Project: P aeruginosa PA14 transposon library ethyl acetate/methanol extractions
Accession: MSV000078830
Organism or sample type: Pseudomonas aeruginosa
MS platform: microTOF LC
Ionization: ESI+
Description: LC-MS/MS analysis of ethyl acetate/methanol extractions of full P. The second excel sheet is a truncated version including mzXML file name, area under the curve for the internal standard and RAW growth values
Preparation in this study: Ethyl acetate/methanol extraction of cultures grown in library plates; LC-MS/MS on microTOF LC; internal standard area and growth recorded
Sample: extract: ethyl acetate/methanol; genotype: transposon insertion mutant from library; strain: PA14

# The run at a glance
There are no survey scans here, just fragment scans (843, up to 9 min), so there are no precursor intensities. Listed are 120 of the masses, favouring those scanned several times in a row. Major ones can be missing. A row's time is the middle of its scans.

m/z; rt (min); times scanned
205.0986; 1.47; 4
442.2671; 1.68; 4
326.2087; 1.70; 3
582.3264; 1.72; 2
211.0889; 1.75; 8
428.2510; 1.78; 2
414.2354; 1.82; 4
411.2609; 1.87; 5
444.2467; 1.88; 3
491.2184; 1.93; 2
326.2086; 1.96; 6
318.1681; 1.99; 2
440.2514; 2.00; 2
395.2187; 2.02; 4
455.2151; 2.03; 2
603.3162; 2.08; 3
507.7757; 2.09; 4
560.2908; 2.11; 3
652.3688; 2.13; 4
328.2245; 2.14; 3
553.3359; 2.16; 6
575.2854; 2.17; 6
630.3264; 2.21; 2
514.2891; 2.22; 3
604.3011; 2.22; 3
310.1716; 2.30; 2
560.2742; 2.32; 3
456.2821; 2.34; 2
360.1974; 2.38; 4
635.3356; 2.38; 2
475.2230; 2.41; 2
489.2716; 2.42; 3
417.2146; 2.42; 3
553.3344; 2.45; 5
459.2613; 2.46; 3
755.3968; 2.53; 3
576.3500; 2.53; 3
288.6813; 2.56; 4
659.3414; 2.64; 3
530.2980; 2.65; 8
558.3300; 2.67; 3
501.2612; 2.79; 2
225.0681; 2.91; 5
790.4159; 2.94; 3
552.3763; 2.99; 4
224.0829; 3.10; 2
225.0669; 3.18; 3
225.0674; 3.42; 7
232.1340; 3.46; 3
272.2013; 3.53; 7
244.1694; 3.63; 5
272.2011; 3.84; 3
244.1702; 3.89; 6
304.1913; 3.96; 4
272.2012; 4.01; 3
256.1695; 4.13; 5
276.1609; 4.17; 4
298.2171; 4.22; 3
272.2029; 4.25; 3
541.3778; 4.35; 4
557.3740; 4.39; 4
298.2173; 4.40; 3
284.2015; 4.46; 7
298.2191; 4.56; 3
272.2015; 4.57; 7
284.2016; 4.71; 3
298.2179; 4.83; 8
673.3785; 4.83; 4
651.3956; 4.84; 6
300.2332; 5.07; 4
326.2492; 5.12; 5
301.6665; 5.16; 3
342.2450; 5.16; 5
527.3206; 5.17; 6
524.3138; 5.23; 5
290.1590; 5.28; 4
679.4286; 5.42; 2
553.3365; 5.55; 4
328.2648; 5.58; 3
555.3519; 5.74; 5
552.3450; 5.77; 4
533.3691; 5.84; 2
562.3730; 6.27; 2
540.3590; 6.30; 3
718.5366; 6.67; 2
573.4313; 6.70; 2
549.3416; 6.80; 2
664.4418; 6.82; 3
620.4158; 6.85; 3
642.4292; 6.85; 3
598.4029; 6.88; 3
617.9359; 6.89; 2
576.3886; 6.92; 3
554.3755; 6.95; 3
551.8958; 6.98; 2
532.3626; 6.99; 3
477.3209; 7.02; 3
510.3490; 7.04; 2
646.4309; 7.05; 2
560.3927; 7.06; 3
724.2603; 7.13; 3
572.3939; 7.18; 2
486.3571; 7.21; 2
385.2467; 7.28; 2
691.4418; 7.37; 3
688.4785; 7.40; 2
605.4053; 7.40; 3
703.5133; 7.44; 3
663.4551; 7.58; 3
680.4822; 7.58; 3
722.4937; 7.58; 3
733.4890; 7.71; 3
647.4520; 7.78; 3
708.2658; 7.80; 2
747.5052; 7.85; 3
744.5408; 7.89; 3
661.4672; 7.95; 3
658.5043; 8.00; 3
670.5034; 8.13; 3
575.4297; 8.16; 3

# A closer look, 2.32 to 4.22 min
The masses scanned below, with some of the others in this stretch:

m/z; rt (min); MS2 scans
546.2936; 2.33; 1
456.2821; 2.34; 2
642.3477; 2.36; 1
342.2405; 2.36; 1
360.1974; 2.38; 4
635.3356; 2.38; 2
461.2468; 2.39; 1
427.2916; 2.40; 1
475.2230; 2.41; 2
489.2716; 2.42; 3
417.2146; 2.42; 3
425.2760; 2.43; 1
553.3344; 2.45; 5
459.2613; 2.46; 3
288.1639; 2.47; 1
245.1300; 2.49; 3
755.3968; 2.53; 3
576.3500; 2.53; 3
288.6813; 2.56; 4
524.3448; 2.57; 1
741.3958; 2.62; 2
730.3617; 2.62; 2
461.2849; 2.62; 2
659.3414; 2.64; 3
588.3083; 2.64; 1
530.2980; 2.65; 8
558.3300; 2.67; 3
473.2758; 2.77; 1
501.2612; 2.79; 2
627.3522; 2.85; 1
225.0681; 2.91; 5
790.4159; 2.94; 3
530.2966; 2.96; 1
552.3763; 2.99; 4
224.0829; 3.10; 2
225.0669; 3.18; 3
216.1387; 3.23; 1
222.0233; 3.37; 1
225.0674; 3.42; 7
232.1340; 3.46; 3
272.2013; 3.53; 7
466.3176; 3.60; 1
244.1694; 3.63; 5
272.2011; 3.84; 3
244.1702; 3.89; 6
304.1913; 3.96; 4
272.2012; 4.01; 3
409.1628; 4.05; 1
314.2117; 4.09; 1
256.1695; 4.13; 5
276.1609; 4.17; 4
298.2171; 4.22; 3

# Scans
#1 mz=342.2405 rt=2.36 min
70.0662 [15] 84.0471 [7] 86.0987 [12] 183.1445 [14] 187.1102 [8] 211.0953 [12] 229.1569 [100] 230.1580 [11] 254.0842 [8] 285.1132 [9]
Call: [M+H]+ of C17H31N3O4; a weak lead is diprotin A, CCC(C)C(N)C(=O)N1CCCC1C(=O)NC(C(=O)O)C(C)CC or something close to it.
Ranked candidates for C17H31N3O4 [M+H]+: diprotin A, CCC(C)C(N)C(=O)N1CCCC1C(=O)NC(C(=O)O)C(C)CC 32%; none of these 68%
Assigned peaks: 70.0662 C4H8N+; 211.0953 C11H15O4+

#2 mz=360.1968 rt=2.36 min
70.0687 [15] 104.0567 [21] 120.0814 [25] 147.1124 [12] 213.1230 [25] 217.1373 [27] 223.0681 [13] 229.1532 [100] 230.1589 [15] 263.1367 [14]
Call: Tentative composition C16H30N3O4S+. A better scan would help confirm this.
Ranked candidates for C16H29N3O4S [M+H]+: Met-Pro-Ile, CCC(C)C(NC(=O)C1CCCN1C(=O)C(N)CCSC)C(=O)O 25%; Met-Pro-Leu, CSCCC(N)C(=O)N1CCCC1C(=O)NC(CC(C)C)C(=O)O 6%; CSCCC(N)C(=O)N1CCC(C(=O)NC(C(=O)O)C(C)C)CC1 3%; none of these 66%
Assigned peaks: 120.0814 C8H10N+; 147.1124 C6H15N2O2+; 213.1230 C10H17N2O3+; 217.1373 C10H21N2OS+; 229.1532 C11H21N2O3+; 263.1367 C14H19N2O3+

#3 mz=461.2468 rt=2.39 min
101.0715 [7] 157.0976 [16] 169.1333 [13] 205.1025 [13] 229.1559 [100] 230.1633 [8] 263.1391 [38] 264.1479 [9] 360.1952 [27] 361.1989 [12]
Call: Likely formula C20H36N4O6S ([M+H]+, ion C20H37N4O6S+). A better scan would help confirm this.
Ranked candidates for C20H36N4O6S [M+H]+: CCC(C)C(NC(=O)C1CCCN1C(=O)C(CCSC)NC(=O)C(N)C(C)O)C(=O)O (in silico) 9%; CSCCC(NC(=O)C(N)C(C)O)C(=O)N1CCCC1C(=O)NC(CC(C)C)C(=O)O (in silico) 4%; none of these 87%
Assigned peaks: 101.0715 C4H9N2O+; 157.0976 C7H13N2O2+; 169.1333 C9H17N2O+; 229.1559 C11H21N2O3+; 230.1633 C14H20N3+; 263.1391 C14H19N2O3+; 264.1479 C17H18N3+

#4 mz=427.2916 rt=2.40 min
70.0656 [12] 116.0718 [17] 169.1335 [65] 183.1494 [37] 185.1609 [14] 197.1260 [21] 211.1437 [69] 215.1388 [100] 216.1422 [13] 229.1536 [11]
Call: Likely formula C21H38N4O5 ([M+H]+, ion C21H39N4O5+). Likely class: Polypeptides.
Ranked candidates for C21H38N4O5 [M+H]+: CC(C)CC(NC(=O)C(N)C(C)C)C(=O)N1CCCC1C(=O)NC(C(=O)O)C(C)C 23%; CCC(C)C(NC(=O)C(N)C(C)C)C(=O)N1CCCC1C(=O)NC(C(=O)O)C(C)C (in silico) 9%; none of these 68%
Assigned peaks: 70.0656 C4H8N+; 116.0718 C5H10NO2+; 169.1335 C9H17N2O+; 183.1494 C10H19N2O+; 197.1260 C5H17N4O4+; 211.1437 C11H19N2O2+; 215.1388 C10H19N2O3+; 229.1536 C11H21N2O3+

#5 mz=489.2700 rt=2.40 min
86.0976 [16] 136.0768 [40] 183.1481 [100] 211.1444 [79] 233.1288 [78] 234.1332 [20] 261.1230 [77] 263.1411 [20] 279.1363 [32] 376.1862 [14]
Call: [M+H]+ of C25H36N4O6; a weak lead is CC(C)CC(N)C(=O)N1CCCC1C(=O)NC(Cc1ccc(O)cc1)C(=O)N1CCCC1C(=O)O or something close to it. A better scan would help confirm this.
Ranked candidates for C25H36N4O6 [M+H]+: CC(C)CC(N)C(=O)N1CCCC1C(=O)NC(Cc1ccc(O)cc1)C(=O)N1CCCC1C(=O)O 30%; CCC(C)C(N)C(=O)N1CCCC1C(=O)NC(Cc1ccc(O)cc1)C(=O)N1CCCC1C(=O)O (in silico) 5%; none of these 65%
Assigned peaks: 86.0976 C5H12N+; 136.0768 C8H10NO+; 183.1481 C10H19N2O+; 211.1444 C11H19N2O2+; 233.1288 C13H17N2O2+; 261.1230 C14H17N2O3+

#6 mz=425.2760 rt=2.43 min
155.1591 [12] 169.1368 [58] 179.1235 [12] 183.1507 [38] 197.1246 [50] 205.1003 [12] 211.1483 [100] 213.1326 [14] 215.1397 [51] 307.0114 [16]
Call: Likely formula C21H36N4O5 ([M+H]+, ion C21H37N4O5+). A better scan would help confirm this.
Ranked candidates for C21H36N4O5 [M+H]+: CC(C)CC(N)C(=O)N1CCCC1C(=O)NC(C(=O)N1CCCC1C(=O)O)C(C)C (in silico) 12%; CCC(C)C(N)C(=O)N1CCCC1C(=O)NC(C(=O)N1CCCC1C(=O)O)C(C)C (in silico) 4%; none of these 84%
Assigned peaks: 183.1507 C10H19N2O+; 197.1246 C5H17N4O4+; 205.1003 C16H13+; 211.1483 C16H19+; 213.1326 C9H17N4O2+; 215.1397 C10H19N2O3+

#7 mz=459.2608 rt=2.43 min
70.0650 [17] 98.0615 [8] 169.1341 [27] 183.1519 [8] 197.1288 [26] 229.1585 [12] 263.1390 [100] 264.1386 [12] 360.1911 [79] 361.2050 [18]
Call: Likely formula C24H34N4O5 ([M+H]+, ion C24H35N4O5+). Likely class: Polypeptides.
Ranked candidates for C24H34N4O5 [M+H]+: CC(C)C(N)C(=O)N1CCCC1C(=O)N1CCCC1C(=O)NC(Cc1ccccc1)C(=O)O (in silico) 19%; none of these 81%
Assigned peaks: 70.0650 C4H8N+; 98.0615 C5H8NO+; 169.1341 C9H17N2O+; 197.1288 C10H17N2O2+; 229.1585 C16H21O+; 263.1390 C14H19N2O3+; 264.1386 C18H18NO+; 360.1911 C19H26N3O4+ (C5H9NO lost)

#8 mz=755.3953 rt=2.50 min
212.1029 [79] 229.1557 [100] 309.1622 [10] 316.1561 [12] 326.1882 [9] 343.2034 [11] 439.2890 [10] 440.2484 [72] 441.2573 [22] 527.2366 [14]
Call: Likely formula C33H54N8O12 ([M+H]+, ion C33H55N8O12+).
Assigned peaks: 212.1029 C9H14N3O3+; 229.1557 C11H21N2O3+

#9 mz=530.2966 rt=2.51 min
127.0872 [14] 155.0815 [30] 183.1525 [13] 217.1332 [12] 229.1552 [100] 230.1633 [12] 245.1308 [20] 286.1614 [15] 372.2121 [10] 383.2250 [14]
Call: [M+H]+ of C27H39N5O6; a weak lead is CCC(C)C(NC(=O)C1CCCN1C(=O)CNC(=O)C1CCCN1C(=O)C(N)Cc1ccccc1)C(=O)O or something close to it. Likely class: Polypeptides. A better scan would help confirm this.
Ranked candidates for C27H39N5O6 [M+H]+: CCC(C)C(NC(=O)C1CCCN1C(=O)CNC(=O)C1CCCN1C(=O)C(N)Cc1ccccc1)C(=O)O 29%; CC(C)CC(NC(=O)C1CCCN1C(=O)CNC(=O)C1CCCN1C(=O)C(N)Cc1ccccc1)C(=O)O (in silico) 7%; CCC(C)C(NC(=O)C1CCCN1C(=O)C(Cc1ccccc1)NC(=O)C1CCCN1C(=O)CN)C(=O)O 3%; none of these 61%
Assigned peaks: 127.0872 C6H11N2O+; 155.0815 C7H11N2O2+; 217.1332 C13H17N2O+; 229.1552 C11H21N2O3+; 286.1614 C21H20N+; 372.2121 C17H30N3O6+

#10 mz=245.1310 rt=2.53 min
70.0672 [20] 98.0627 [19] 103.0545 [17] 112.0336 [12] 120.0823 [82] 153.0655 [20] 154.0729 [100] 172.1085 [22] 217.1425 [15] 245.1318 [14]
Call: Likely formula C14H16N2O2 ([M+H]+, ion C14H17N2O2+). A better scan would help confirm this.
Ranked candidates: cyclo(L-Phe-D-Pro), O=C1NC(Cc2ccccc2)C(=O)N2CCCC12 as [M+H]+ 27%; Prolylyphenylalanine, O=C(O)C(Cc1ccccc1)NC(=O)C1CCCN1 as [M+H-H2O]+ 3%; none of these 70%
Assigned peaks: 103.0545 C8H7+; 120.0823 C8H10N+; 153.0655 C7H9N2O2+ (C7H8 lost)

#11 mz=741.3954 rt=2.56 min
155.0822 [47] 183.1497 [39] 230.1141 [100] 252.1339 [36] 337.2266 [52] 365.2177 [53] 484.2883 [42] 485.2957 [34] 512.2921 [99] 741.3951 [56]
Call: [M+H]+ of C36H52N8O9; a weak lead is CCC(C)C(NC(=O)C1CCCN1C(=O)CNC(=O)C1CCCN1C(=O)C(N)Cc1ccccc1)C(=O)N1CCCC1C(=O)NC(CC(N)=O)C(=O)O or something close to it.
Assigned peaks: 155.0822 C7H11N2O2+; 183.1497 C10H19N2O+; 252.1339 C12H18N3O3+; 741.3951 C36H53N8O9+ (precursor)

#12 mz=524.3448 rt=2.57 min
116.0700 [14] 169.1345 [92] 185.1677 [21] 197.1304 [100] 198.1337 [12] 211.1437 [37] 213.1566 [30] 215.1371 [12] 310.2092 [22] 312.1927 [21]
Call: [M+H]+ of C26H45N5O6; a weak lead is CC(C)CC(NC(=O)C(N)C(C)C)C(=O)N1CCCC1C(=O)NC(C(=O)N1CCCC1C(=O)O)C(C)C or something close to it. A better scan would help confirm this.
Assigned peaks: 116.0700 C5H10NO2+; 169.1345 C9H17N2O+; 211.1437 C11H19N2O2+; 312.1927 C15H26N3O4+

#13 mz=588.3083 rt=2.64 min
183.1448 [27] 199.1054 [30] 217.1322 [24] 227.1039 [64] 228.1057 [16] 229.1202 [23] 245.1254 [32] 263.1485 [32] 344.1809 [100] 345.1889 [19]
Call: Likely formula C29H41N5O8 ([M+H]+, ion C29H42N5O8+). A better scan would help confirm this.
Assigned peaks: 217.1322 C13H17N2O+; 245.1254 C9H17N4O4+

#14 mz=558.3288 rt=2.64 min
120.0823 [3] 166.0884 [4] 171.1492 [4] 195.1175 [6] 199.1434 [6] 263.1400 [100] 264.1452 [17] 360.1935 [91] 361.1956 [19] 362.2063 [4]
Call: Likely CC(C)C(N)C(=O)NC(C(=O)N1CCCC1C(=O)N1CCCC1C(=O)NC(Cc1ccccc1)C(=O)O)C(C)C or a close isomer (C29H43N5O6, [M+H]+).
Assigned peaks: 171.1492 C9H19N2O+; 195.1175 C15H15+; 199.1434 C10H19N2O2+; 360.1935 C19H26N3O4+

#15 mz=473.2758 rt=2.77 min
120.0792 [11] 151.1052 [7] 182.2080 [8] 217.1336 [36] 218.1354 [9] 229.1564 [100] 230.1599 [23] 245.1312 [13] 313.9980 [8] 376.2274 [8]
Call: Likely formula C25H36N4O5 ([M+H]+, ion C25H37N4O5+). A better scan would help confirm this.
Ranked candidates for C25H36N4O5 [M+H]+: CCC(C)C(NC(=O)C1CCCN1C(=O)C(Cc1ccccc1)NC(=O)C1CCCN1)C(=O)O (in silico) 15%; CC(C)CC(NC(=O)C1CCCN1C(=O)C(Cc1ccccc1)NC(=O)C1CCCN1)C(=O)O (in silico) 3%; none of these 82%
Assigned peaks: 120.0792 C8H10N+; 217.1336 C13H17N2O+

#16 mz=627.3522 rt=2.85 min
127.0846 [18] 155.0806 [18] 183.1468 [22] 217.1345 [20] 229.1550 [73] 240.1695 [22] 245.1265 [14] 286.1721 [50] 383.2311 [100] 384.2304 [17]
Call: Likely formula C32H46N6O7 ([M+H]+, ion C32H47N6O7+).
Ranked candidates for C32H46N6O7 [M+H]+: Isoleucine, L-prolyl-phenylalanyl-prolylglycyl-prolyl-, CCC(C)C(NC(=O)C1CCCN1C(=O)CNC(=O)C1CCCN1C(=O)C(Cc1ccccc1)NC(=O)C1CCCN1)C(=O)O 45%; none of these 55%
Assigned peaks: 155.0806 C7H11N2O2+; 217.1345 C13H17N2O+; 229.1550 C11H21N2O3+; 240.1695 C12H22N3O2+; 286.1721 C8H24N5O6+

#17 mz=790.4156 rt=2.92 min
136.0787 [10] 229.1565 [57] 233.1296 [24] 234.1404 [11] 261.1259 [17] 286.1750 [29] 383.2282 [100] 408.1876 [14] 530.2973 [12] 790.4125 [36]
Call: [M+H]+ of C41H55N7O9; a weak lead is CCC(C)C(NC(=O)C1CCCN1C(=O)CNC(=O)C1CCCN1C(=O)C(Cc1ccccc1)NC(=O)C1CCCN1C(=O)C(N)Cc1ccc(O)cc1)C(=O)O or something close to it.

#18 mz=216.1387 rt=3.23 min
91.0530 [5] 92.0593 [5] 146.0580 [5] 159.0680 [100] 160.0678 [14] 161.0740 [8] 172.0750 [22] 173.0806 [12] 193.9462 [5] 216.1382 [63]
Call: Tentatively Pseudane V, CCCCCc1cc(=O)c2ccccc2[nH]1 (C14H17NO, [M+H]+).
Ranked candidates for C14H17NO [M+H]+: Pseudane V, CCCCCc1cc(=O)c2ccccc2[nH]1 53%; 2-isopentylquinoline-4-one, CC(C)CCc1cc(=O)c2ccccc2[nH]1 10%; none of these 37%
Assigned peaks: 91.0530 C7H7+; 172.0750 C11H10NO+ (C3H8 lost); 216.1382 C14H18NO+ (precursor)

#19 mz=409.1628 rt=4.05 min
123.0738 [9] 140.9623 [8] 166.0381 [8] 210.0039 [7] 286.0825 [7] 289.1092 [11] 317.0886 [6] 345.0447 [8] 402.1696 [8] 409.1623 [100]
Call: The ion is C22H26NaO6+. Another ion of the same compound would help confirm this.

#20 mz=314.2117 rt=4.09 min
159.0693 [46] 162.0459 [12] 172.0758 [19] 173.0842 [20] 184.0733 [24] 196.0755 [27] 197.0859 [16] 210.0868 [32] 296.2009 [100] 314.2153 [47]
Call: Tentative composition C20H28NO2+.
Ranked candidates for C20H27NO2 [M+H]+: Oxilorphan, Oc1ccc2c(c1)C13CCCCC1(O)C(C2)N(CC1CC1)CC3 10%; none of these 90%
Assigned peaks: 172.0758 C11H10NO+; 296.2009 C20H26NO+ (H2O lost)

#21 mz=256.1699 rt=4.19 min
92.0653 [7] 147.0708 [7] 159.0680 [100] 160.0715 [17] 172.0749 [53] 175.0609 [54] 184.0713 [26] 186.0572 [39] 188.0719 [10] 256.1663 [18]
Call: Tentative composition C17H22NO+. A better scan would help confirm this.
Assigned peaks: 172.0749 C11H10NO+ (C6H12 lost)

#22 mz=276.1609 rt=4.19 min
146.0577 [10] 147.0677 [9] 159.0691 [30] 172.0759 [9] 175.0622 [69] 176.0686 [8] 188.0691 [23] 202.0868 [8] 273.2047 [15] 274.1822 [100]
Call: Tentative composition C16H22NO3+. A better scan would help confirm this.
Ranked candidates: 2-heptyl-1,3-dihydroxyquinolin-4-one, CCCCCCCc1c(O)c(=O)c2ccccc2n1O as [M+H]+ 9%; 1-hydroxy-2-(7-hydroxyheptyl)quinolin-1-ium-4-ol, OCCCCCCCc1cc(O)c2ccccc2[n+]1O as [M+H]+ 7%; 3-hydroxy-2-(7-hydroxyheptyl)-1H-quinolin-4-one, OCCCCCCCc1nc2ccccc2c(O)c1O as [M+H]+ (in silico) 7%; none of these 77%
Assigned peaks: 172.0759 C11H10NO+; 176.0686 C10H10NO2+; 188.0691 C11H10NO2+ (C5H12O lost); 202.0868 C12H12NO2+ (C4H10O lost)

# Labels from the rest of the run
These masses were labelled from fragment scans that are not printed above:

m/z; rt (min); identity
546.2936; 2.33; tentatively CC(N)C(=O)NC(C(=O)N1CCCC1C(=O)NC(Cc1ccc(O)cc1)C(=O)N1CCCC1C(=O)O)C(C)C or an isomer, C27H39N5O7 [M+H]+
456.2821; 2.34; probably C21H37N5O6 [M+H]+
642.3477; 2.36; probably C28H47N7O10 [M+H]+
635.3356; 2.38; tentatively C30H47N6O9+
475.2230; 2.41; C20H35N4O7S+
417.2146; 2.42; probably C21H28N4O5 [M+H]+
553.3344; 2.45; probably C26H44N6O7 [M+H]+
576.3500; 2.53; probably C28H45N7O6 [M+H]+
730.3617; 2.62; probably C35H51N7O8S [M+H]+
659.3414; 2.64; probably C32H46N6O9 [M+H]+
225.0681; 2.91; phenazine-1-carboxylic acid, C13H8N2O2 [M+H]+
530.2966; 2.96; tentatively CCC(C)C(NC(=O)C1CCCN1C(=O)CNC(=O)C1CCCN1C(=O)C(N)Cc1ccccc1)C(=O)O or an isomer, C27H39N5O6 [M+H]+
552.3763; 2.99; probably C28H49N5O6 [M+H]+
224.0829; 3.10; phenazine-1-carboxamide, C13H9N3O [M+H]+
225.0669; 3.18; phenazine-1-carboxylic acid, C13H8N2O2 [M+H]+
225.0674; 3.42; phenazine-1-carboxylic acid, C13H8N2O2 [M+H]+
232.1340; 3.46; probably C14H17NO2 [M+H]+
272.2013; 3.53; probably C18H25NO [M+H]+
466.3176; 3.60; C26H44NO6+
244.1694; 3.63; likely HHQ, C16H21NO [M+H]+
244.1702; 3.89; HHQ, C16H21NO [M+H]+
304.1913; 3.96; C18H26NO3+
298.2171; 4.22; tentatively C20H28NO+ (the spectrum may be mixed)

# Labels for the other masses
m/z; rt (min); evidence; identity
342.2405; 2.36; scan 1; tentatively diprotin A or an isomer, C17H31N3O4 [M+H]+
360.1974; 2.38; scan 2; tentatively C16H30N3O4S+
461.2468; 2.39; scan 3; probably C20H36N4O6S [M+H]+
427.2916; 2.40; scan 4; probably C21H38N4O5 [M+H]+
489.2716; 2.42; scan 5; tentatively CC(C)CC(N)C(=O)N1CCCC1C(=O)NC(Cc1ccc(O)cc1)C(=O)N1CCCC1C(=O)O or an isomer, C25H36N4O6 [M+H]+
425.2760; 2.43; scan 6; probably C21H36N4O5 [M+H]+
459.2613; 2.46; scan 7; probably C24H34N4O5 [M+H]+
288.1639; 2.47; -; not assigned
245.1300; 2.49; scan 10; probably C14H16N2O2 [M+H]+
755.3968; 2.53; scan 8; probably C33H54N8O12 [M+H]+
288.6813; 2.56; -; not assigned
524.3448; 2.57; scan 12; tentatively CC(C)CC(NC(=O)C(N)C(C)C)C(=O)N1CCCC1C(=O)NC(C(=O)N1CCCC1C(=O)O)C(C)C or an isomer, C26H45N5O6 [M+H]+
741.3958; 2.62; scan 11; tentatively CCC(C)C(NC(=O)C1CCCN1C(=O)CNC(=O)C1CCCN1C(=O)C(N)Cc1ccccc1)C(=O)N1CCCC1C(=O)NC(CC(N)=O)C(=O)O or an isomer, C36H52N8O9 [M+H]+
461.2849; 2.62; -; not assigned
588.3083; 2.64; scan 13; probably C29H41N5O8 [M+H]+
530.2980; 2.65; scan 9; tentatively CCC(C)C(NC(=O)C1CCCN1C(=O)CNC(=O)C1CCCN1C(=O)C(N)Cc1ccccc1)C(=O)O or an isomer, C27H39N5O6 [M+H]+
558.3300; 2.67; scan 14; likely CC(C)C(N)C(=O)NC(C(=O)N1CCCC1C(=O)N1CCCC1C(=O)NC(Cc1ccccc1)C(=O)O)C(C)C or an isomer, C29H43N5O6 [M+H]+
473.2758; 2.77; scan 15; probably C25H36N4O5 [M+H]+
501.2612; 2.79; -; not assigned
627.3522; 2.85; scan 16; probably C32H46N6O7 [M+H]+
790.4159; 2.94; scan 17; tentatively CCC(C)C(NC(=O)C1CCCN1C(=O)CNC(=O)C1CCCN1C(=O)C(Cc1ccccc1)NC(=O)C1CCCN1C(=O)C(N)Cc1ccc(O)cc1)C(=O)O or an isomer, C41H55N7O9 [M+H]+
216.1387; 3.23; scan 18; tentatively Pseudane V, C14H17NO [M+H]+
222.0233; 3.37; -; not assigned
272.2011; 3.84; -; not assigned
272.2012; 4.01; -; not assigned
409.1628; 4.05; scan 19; probably C22H26NaO6+
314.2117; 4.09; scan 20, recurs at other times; tentatively C20H28NO2+ (perhaps background, or a peak's tail)
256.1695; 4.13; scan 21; tentatively C17H22NO+
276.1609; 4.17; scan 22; tentatively C16H22NO3+